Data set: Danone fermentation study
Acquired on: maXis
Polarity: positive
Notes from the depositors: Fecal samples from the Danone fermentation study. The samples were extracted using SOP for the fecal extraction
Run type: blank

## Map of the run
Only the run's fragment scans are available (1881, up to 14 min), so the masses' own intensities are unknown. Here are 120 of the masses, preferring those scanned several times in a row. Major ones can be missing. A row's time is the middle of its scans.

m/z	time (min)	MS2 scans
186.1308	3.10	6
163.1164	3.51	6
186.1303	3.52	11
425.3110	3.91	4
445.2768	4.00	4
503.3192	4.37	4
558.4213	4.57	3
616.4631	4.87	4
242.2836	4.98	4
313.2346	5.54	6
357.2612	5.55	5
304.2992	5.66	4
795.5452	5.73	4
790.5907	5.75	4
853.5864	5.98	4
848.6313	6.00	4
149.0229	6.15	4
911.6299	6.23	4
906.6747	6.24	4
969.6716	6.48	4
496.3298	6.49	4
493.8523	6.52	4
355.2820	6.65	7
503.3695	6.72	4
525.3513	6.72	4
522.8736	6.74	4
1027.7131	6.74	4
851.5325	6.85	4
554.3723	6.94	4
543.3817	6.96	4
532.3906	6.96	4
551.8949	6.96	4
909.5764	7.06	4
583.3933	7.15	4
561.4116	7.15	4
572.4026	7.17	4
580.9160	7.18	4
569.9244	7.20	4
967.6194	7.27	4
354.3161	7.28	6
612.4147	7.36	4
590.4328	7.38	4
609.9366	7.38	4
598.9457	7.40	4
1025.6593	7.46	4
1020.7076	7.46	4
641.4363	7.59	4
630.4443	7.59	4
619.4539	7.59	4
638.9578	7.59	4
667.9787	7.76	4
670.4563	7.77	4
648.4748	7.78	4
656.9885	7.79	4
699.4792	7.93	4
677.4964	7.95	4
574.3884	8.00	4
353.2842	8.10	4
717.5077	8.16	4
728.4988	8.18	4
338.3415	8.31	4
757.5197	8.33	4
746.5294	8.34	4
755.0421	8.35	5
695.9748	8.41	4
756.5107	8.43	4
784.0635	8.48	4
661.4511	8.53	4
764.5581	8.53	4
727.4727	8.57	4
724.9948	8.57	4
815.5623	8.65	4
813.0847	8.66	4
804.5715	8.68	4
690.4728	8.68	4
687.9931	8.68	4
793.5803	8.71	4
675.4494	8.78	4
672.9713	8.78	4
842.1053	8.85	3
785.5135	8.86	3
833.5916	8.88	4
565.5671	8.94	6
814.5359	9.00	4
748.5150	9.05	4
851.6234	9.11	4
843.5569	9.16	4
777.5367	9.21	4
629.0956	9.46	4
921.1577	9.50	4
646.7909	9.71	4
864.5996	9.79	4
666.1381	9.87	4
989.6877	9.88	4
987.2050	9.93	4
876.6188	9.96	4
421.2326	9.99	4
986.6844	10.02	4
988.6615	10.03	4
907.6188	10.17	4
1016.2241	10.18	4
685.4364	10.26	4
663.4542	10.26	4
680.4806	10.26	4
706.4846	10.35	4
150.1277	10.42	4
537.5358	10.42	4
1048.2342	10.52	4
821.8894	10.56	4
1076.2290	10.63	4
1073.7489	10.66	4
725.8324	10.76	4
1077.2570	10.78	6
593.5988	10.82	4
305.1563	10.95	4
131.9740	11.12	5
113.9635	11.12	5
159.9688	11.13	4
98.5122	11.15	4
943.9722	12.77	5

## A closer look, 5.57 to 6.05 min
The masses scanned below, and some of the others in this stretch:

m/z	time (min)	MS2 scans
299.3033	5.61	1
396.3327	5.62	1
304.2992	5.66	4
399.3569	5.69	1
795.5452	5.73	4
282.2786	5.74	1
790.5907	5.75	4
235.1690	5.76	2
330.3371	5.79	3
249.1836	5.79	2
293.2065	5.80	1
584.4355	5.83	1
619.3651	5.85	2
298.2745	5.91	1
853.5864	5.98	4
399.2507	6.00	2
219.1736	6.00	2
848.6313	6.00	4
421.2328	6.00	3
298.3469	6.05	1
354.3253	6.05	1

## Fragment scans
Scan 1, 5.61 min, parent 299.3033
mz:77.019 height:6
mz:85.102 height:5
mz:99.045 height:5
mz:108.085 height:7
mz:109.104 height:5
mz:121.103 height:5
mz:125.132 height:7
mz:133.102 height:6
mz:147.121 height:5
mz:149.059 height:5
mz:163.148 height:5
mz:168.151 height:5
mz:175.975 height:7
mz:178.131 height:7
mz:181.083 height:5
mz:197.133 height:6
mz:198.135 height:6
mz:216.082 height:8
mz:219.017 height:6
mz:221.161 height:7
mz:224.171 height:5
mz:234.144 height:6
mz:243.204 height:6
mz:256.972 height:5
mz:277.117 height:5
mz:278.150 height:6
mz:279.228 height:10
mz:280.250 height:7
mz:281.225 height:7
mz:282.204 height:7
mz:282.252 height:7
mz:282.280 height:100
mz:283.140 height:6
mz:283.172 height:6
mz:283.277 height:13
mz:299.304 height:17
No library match. Formula: undetermined. Fragments with one fitting formula: 125.132 C9H17+, 85.102 C6H13+.

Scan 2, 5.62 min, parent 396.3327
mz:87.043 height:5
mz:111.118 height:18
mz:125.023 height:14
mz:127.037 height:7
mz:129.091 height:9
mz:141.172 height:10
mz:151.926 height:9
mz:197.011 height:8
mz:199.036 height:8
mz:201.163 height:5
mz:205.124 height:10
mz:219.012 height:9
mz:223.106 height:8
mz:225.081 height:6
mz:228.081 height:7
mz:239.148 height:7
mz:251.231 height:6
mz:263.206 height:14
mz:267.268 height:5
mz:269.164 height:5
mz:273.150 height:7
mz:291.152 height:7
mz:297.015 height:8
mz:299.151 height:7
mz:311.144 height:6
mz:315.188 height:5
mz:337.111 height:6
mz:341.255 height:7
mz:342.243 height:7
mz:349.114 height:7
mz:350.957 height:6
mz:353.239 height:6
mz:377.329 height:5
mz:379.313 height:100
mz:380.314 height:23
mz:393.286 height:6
Tentative composition C20H46NO6+. This scan alone may not settle the call. Some main peaks are unassigned, so the spectrum may be mixed.

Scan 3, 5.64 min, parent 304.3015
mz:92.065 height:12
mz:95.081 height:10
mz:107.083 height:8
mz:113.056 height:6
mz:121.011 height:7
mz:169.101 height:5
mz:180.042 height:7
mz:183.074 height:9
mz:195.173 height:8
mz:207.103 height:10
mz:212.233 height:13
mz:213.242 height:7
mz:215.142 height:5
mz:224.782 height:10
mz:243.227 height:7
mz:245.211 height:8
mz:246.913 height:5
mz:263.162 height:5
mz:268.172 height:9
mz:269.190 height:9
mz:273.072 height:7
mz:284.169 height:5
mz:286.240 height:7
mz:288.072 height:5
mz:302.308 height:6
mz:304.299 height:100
The ion is C21H38N+. This scan alone may not settle the call.

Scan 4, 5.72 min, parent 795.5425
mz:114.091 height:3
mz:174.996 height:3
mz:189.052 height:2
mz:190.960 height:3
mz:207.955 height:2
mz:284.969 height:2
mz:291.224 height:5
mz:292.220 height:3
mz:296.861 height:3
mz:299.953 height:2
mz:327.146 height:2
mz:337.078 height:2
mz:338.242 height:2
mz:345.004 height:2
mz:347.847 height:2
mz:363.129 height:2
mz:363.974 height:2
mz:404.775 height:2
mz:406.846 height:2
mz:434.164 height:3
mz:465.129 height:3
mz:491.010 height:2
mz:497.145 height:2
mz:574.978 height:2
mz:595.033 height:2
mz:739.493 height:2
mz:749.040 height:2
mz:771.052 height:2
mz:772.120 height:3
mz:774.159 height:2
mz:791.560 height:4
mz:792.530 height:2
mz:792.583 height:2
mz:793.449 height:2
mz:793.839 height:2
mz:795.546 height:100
Tentative composition C39H80NaO14+. Another ion of the same compound would help confirm this.

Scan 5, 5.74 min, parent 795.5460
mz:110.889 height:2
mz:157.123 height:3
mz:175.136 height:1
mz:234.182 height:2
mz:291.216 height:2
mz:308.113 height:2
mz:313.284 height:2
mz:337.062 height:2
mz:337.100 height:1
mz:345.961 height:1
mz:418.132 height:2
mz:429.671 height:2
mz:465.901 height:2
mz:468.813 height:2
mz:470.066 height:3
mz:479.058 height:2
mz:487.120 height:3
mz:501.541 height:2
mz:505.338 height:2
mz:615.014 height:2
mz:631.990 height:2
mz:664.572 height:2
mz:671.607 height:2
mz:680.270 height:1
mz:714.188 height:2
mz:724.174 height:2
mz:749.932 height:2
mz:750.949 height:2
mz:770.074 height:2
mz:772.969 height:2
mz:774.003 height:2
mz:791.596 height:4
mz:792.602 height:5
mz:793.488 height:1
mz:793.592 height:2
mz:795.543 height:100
Tentative composition C39H80NaO14+. Another ion of the same compound would help confirm this.

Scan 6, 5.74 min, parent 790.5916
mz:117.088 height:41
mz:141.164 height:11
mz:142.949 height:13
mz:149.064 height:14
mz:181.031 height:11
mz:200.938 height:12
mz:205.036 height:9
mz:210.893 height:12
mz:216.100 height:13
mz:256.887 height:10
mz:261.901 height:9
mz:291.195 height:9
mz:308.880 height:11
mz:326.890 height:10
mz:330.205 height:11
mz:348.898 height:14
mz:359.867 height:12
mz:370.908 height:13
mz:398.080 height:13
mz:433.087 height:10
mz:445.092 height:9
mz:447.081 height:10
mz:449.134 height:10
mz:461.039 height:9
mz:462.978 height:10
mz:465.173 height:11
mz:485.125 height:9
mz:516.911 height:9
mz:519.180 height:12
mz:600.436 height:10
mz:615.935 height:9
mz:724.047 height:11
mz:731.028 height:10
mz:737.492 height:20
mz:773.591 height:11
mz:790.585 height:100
Tentative composition C39H84NO14+. Another ion of the same compound would help confirm this. Some main peaks are unassigned, so the spectrum may be mixed.

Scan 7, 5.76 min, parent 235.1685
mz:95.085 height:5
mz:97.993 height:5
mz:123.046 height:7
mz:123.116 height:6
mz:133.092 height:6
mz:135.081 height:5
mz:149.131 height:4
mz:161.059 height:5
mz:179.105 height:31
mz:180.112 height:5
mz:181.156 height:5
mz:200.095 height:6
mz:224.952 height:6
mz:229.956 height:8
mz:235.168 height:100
Tentative composition C15H23O2+.

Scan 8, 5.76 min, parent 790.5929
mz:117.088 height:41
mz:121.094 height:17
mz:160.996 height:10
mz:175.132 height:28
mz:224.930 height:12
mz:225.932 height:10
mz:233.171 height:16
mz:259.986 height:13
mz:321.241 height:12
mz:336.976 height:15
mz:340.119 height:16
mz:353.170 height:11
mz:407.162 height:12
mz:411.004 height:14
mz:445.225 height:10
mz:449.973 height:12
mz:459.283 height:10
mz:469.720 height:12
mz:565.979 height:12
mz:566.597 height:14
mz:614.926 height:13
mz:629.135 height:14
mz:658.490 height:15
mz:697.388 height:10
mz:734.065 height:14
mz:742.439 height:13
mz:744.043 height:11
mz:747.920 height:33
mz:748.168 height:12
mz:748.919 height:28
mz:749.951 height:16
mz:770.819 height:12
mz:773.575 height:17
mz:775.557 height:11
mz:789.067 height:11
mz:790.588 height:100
Tentative composition C39H84NO14+. Another ion of the same compound would help confirm this. Some main peaks are unassigned, so the spectrum may be mixed.

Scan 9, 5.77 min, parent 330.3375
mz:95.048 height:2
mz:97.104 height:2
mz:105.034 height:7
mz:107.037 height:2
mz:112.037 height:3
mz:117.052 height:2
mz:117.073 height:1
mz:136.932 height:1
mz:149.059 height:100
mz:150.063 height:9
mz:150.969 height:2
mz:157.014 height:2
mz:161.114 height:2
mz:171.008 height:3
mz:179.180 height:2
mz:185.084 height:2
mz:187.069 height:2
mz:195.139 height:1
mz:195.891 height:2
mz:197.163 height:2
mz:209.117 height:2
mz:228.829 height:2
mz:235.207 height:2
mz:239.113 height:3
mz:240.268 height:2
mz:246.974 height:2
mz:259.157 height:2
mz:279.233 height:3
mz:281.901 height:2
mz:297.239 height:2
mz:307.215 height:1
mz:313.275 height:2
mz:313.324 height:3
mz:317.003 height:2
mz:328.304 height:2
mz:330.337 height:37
Tentative composition C20H44NO2+. This scan alone may not settle the call.

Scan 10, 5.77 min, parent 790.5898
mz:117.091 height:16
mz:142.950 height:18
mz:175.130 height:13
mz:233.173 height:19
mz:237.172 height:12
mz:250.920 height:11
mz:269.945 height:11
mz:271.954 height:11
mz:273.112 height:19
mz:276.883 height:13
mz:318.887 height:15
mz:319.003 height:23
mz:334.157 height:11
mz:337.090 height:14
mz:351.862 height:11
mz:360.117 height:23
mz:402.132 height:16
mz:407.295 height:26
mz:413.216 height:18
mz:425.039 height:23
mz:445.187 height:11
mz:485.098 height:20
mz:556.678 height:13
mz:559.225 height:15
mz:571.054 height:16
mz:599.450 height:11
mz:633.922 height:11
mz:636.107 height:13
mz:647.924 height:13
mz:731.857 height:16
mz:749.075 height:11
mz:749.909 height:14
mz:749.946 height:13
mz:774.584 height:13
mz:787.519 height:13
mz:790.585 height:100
Tentative composition C39H84NO14+. Another ion of the same compound would help confirm this.

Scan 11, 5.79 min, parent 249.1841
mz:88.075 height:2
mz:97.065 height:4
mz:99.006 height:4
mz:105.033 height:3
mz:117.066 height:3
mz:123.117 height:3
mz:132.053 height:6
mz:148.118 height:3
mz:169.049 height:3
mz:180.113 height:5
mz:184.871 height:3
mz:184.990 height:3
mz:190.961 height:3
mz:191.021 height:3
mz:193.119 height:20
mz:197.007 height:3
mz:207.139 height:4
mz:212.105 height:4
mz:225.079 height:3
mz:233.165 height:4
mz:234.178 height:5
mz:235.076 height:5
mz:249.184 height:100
The ion is C16H25O2+. This scan alone may not settle the call.

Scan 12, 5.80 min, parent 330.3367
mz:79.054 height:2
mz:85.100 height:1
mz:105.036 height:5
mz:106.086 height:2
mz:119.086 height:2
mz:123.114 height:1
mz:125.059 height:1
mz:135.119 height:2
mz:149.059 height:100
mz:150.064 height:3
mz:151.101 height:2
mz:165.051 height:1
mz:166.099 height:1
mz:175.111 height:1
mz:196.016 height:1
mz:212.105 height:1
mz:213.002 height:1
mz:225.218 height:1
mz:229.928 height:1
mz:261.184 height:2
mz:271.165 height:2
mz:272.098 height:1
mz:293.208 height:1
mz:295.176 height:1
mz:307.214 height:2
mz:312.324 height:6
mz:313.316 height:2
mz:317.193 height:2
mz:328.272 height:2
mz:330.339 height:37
Tentative composition C20H44NO2+. This scan alone may not settle the call.

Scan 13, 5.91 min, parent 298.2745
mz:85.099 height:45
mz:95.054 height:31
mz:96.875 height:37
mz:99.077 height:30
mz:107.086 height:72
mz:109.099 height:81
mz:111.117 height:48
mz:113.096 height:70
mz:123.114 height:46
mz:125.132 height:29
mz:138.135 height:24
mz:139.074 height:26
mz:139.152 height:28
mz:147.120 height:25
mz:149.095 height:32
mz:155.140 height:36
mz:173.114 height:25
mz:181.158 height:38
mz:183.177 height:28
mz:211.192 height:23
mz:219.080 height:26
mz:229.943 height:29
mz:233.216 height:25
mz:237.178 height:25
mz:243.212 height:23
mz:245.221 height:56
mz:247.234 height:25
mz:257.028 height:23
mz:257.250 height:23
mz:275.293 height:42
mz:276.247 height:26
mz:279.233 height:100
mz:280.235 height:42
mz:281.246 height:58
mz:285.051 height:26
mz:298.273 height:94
Tentative composition C18H36NO2+. Some main peaks are unassigned, so the spectrum may be mixed.

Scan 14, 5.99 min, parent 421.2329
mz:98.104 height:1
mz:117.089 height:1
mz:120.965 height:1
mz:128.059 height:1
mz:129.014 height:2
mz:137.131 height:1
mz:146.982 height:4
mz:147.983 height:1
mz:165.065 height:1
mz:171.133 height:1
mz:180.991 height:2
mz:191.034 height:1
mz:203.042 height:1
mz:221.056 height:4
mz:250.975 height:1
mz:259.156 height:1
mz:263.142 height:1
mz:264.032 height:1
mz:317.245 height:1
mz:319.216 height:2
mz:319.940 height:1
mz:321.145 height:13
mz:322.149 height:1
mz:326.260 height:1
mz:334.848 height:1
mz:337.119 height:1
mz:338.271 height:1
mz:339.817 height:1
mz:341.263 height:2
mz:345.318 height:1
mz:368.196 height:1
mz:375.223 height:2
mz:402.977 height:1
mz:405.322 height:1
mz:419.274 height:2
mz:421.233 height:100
Tentatively Tri(butoxyethyl)phosphate, CCCCOCCOP(=O)(OCCOCCCC)OCCOCCCC (C18H39O7P, [M+Na]+).

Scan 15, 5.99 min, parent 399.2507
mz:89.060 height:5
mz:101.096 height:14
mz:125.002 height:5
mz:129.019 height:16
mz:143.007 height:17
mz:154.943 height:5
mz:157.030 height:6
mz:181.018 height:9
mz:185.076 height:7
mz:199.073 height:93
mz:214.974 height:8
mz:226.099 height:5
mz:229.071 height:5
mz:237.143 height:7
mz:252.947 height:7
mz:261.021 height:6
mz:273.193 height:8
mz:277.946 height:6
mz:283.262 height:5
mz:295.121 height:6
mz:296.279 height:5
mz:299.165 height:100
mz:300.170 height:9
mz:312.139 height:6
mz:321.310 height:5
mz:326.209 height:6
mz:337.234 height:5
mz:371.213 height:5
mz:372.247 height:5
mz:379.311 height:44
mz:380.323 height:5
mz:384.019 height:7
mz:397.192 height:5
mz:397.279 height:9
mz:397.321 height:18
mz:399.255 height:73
Elutes with scan 14, and the two masses fit one molecule, C18H39O7P, as [M+Na]+ there and [M+H]+ here. Without that clue: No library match. Formula: undetermined. Fragments with one fitting formula: 129.019 C5H5O4+, 101.096 C6H13O+.

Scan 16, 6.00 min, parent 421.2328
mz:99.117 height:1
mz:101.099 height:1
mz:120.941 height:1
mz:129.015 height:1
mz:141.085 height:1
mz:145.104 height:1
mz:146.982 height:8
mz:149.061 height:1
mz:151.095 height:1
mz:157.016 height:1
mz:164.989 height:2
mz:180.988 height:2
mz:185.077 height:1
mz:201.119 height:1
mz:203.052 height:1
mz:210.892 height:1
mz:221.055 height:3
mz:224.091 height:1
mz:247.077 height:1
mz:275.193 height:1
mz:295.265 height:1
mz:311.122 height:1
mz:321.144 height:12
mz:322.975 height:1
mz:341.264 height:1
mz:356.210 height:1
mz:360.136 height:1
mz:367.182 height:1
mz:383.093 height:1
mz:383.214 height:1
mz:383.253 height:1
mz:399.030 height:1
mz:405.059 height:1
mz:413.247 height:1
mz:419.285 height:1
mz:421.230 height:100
Tentatively Tri(butoxyethyl)phosphate, CCCCOCCOP(=O)(OCCOCCCC)OCCOCCCC (C18H39O7P, [M+Na]+). (p = 0.62).
Fragment ions:
  99.117 C7H15+
  129.015 C3H6NaO4+
  146.982 C2H5NaO4P+
  221.055 C6H15NaO5P+
  311.122 C10H25NaO7P+
  321.144 C12H27NaO6P+
  341.264 C18H38NaO4+
  421.230 C18H39NaO7P+ (precursor)
Ranked candidates for C18H39O7P [M+Na]+:
  Tri(butoxyethyl)phosphate, CCCCOCCOP(=O)(OCCOCCCC)OCCOCCCC (72%)
  other (28%)

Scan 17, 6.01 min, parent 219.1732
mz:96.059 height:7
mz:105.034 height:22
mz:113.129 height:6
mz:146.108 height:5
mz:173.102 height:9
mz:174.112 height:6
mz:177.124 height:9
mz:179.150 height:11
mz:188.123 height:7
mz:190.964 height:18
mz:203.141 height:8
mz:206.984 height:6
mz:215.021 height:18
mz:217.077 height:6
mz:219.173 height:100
Tentative composition C15H23O+. This scan alone may not settle the call.

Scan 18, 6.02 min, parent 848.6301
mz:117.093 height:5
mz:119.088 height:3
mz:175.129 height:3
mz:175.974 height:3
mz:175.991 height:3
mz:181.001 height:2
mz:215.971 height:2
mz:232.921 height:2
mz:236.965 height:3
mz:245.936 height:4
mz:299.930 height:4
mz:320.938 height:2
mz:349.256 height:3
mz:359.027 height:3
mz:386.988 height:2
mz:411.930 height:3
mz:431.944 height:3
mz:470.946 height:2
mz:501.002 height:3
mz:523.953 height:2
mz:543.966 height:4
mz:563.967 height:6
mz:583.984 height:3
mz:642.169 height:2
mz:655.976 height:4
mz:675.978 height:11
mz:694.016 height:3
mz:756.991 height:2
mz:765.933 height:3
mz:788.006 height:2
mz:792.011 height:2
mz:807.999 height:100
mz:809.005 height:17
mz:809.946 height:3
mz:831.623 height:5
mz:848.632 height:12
Tentative composition C42H90NO15+. This spectrum alone may not be enough to confirm it. Some main peaks are unassigned, so the spectrum may be mixed.

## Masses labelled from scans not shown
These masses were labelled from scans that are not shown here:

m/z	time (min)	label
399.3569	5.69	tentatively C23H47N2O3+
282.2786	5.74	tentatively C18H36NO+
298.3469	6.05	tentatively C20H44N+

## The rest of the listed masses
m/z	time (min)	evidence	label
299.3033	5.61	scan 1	unlabelled
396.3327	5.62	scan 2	tentatively C20H46NO6+ (the spectrum may be mixed)
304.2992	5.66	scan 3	probably C21H38N+
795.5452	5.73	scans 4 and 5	tentatively C39H80NaO14+
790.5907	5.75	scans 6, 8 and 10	tentatively C39H84NO14+ (the spectrum may be mixed)
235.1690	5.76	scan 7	tentatively C15H23O2+
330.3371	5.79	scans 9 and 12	tentatively C20H44NO2+
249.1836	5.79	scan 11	probably C16H25O2+
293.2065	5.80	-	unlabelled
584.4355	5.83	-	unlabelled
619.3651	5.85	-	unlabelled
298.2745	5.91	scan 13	tentatively C18H36NO2+ (the spectrum may be mixed)
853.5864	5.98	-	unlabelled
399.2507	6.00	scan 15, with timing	probably [M+H]+ of the molecule that gives 421.2328 (tentatively Tri(butoxyethyl)phosphate), usually a lab contaminant
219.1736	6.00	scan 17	tentatively C15H23O+
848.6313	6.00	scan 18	tentatively C42H90NO15+ (the spectrum may be mixed)
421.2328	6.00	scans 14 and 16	tentatively Tri(butoxyethyl)phosphate, C18H39O7P [M+Na]+, usually a lab contaminant
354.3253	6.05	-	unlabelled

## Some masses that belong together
- At 6.00 min, 2 masses probably come from one molecule, tentatively Tri(butoxyethyl)phosphate (C18H39O7P), usually a lab contaminant: 421.2328 [M+Na]+ and 399.2507 [M+H]+.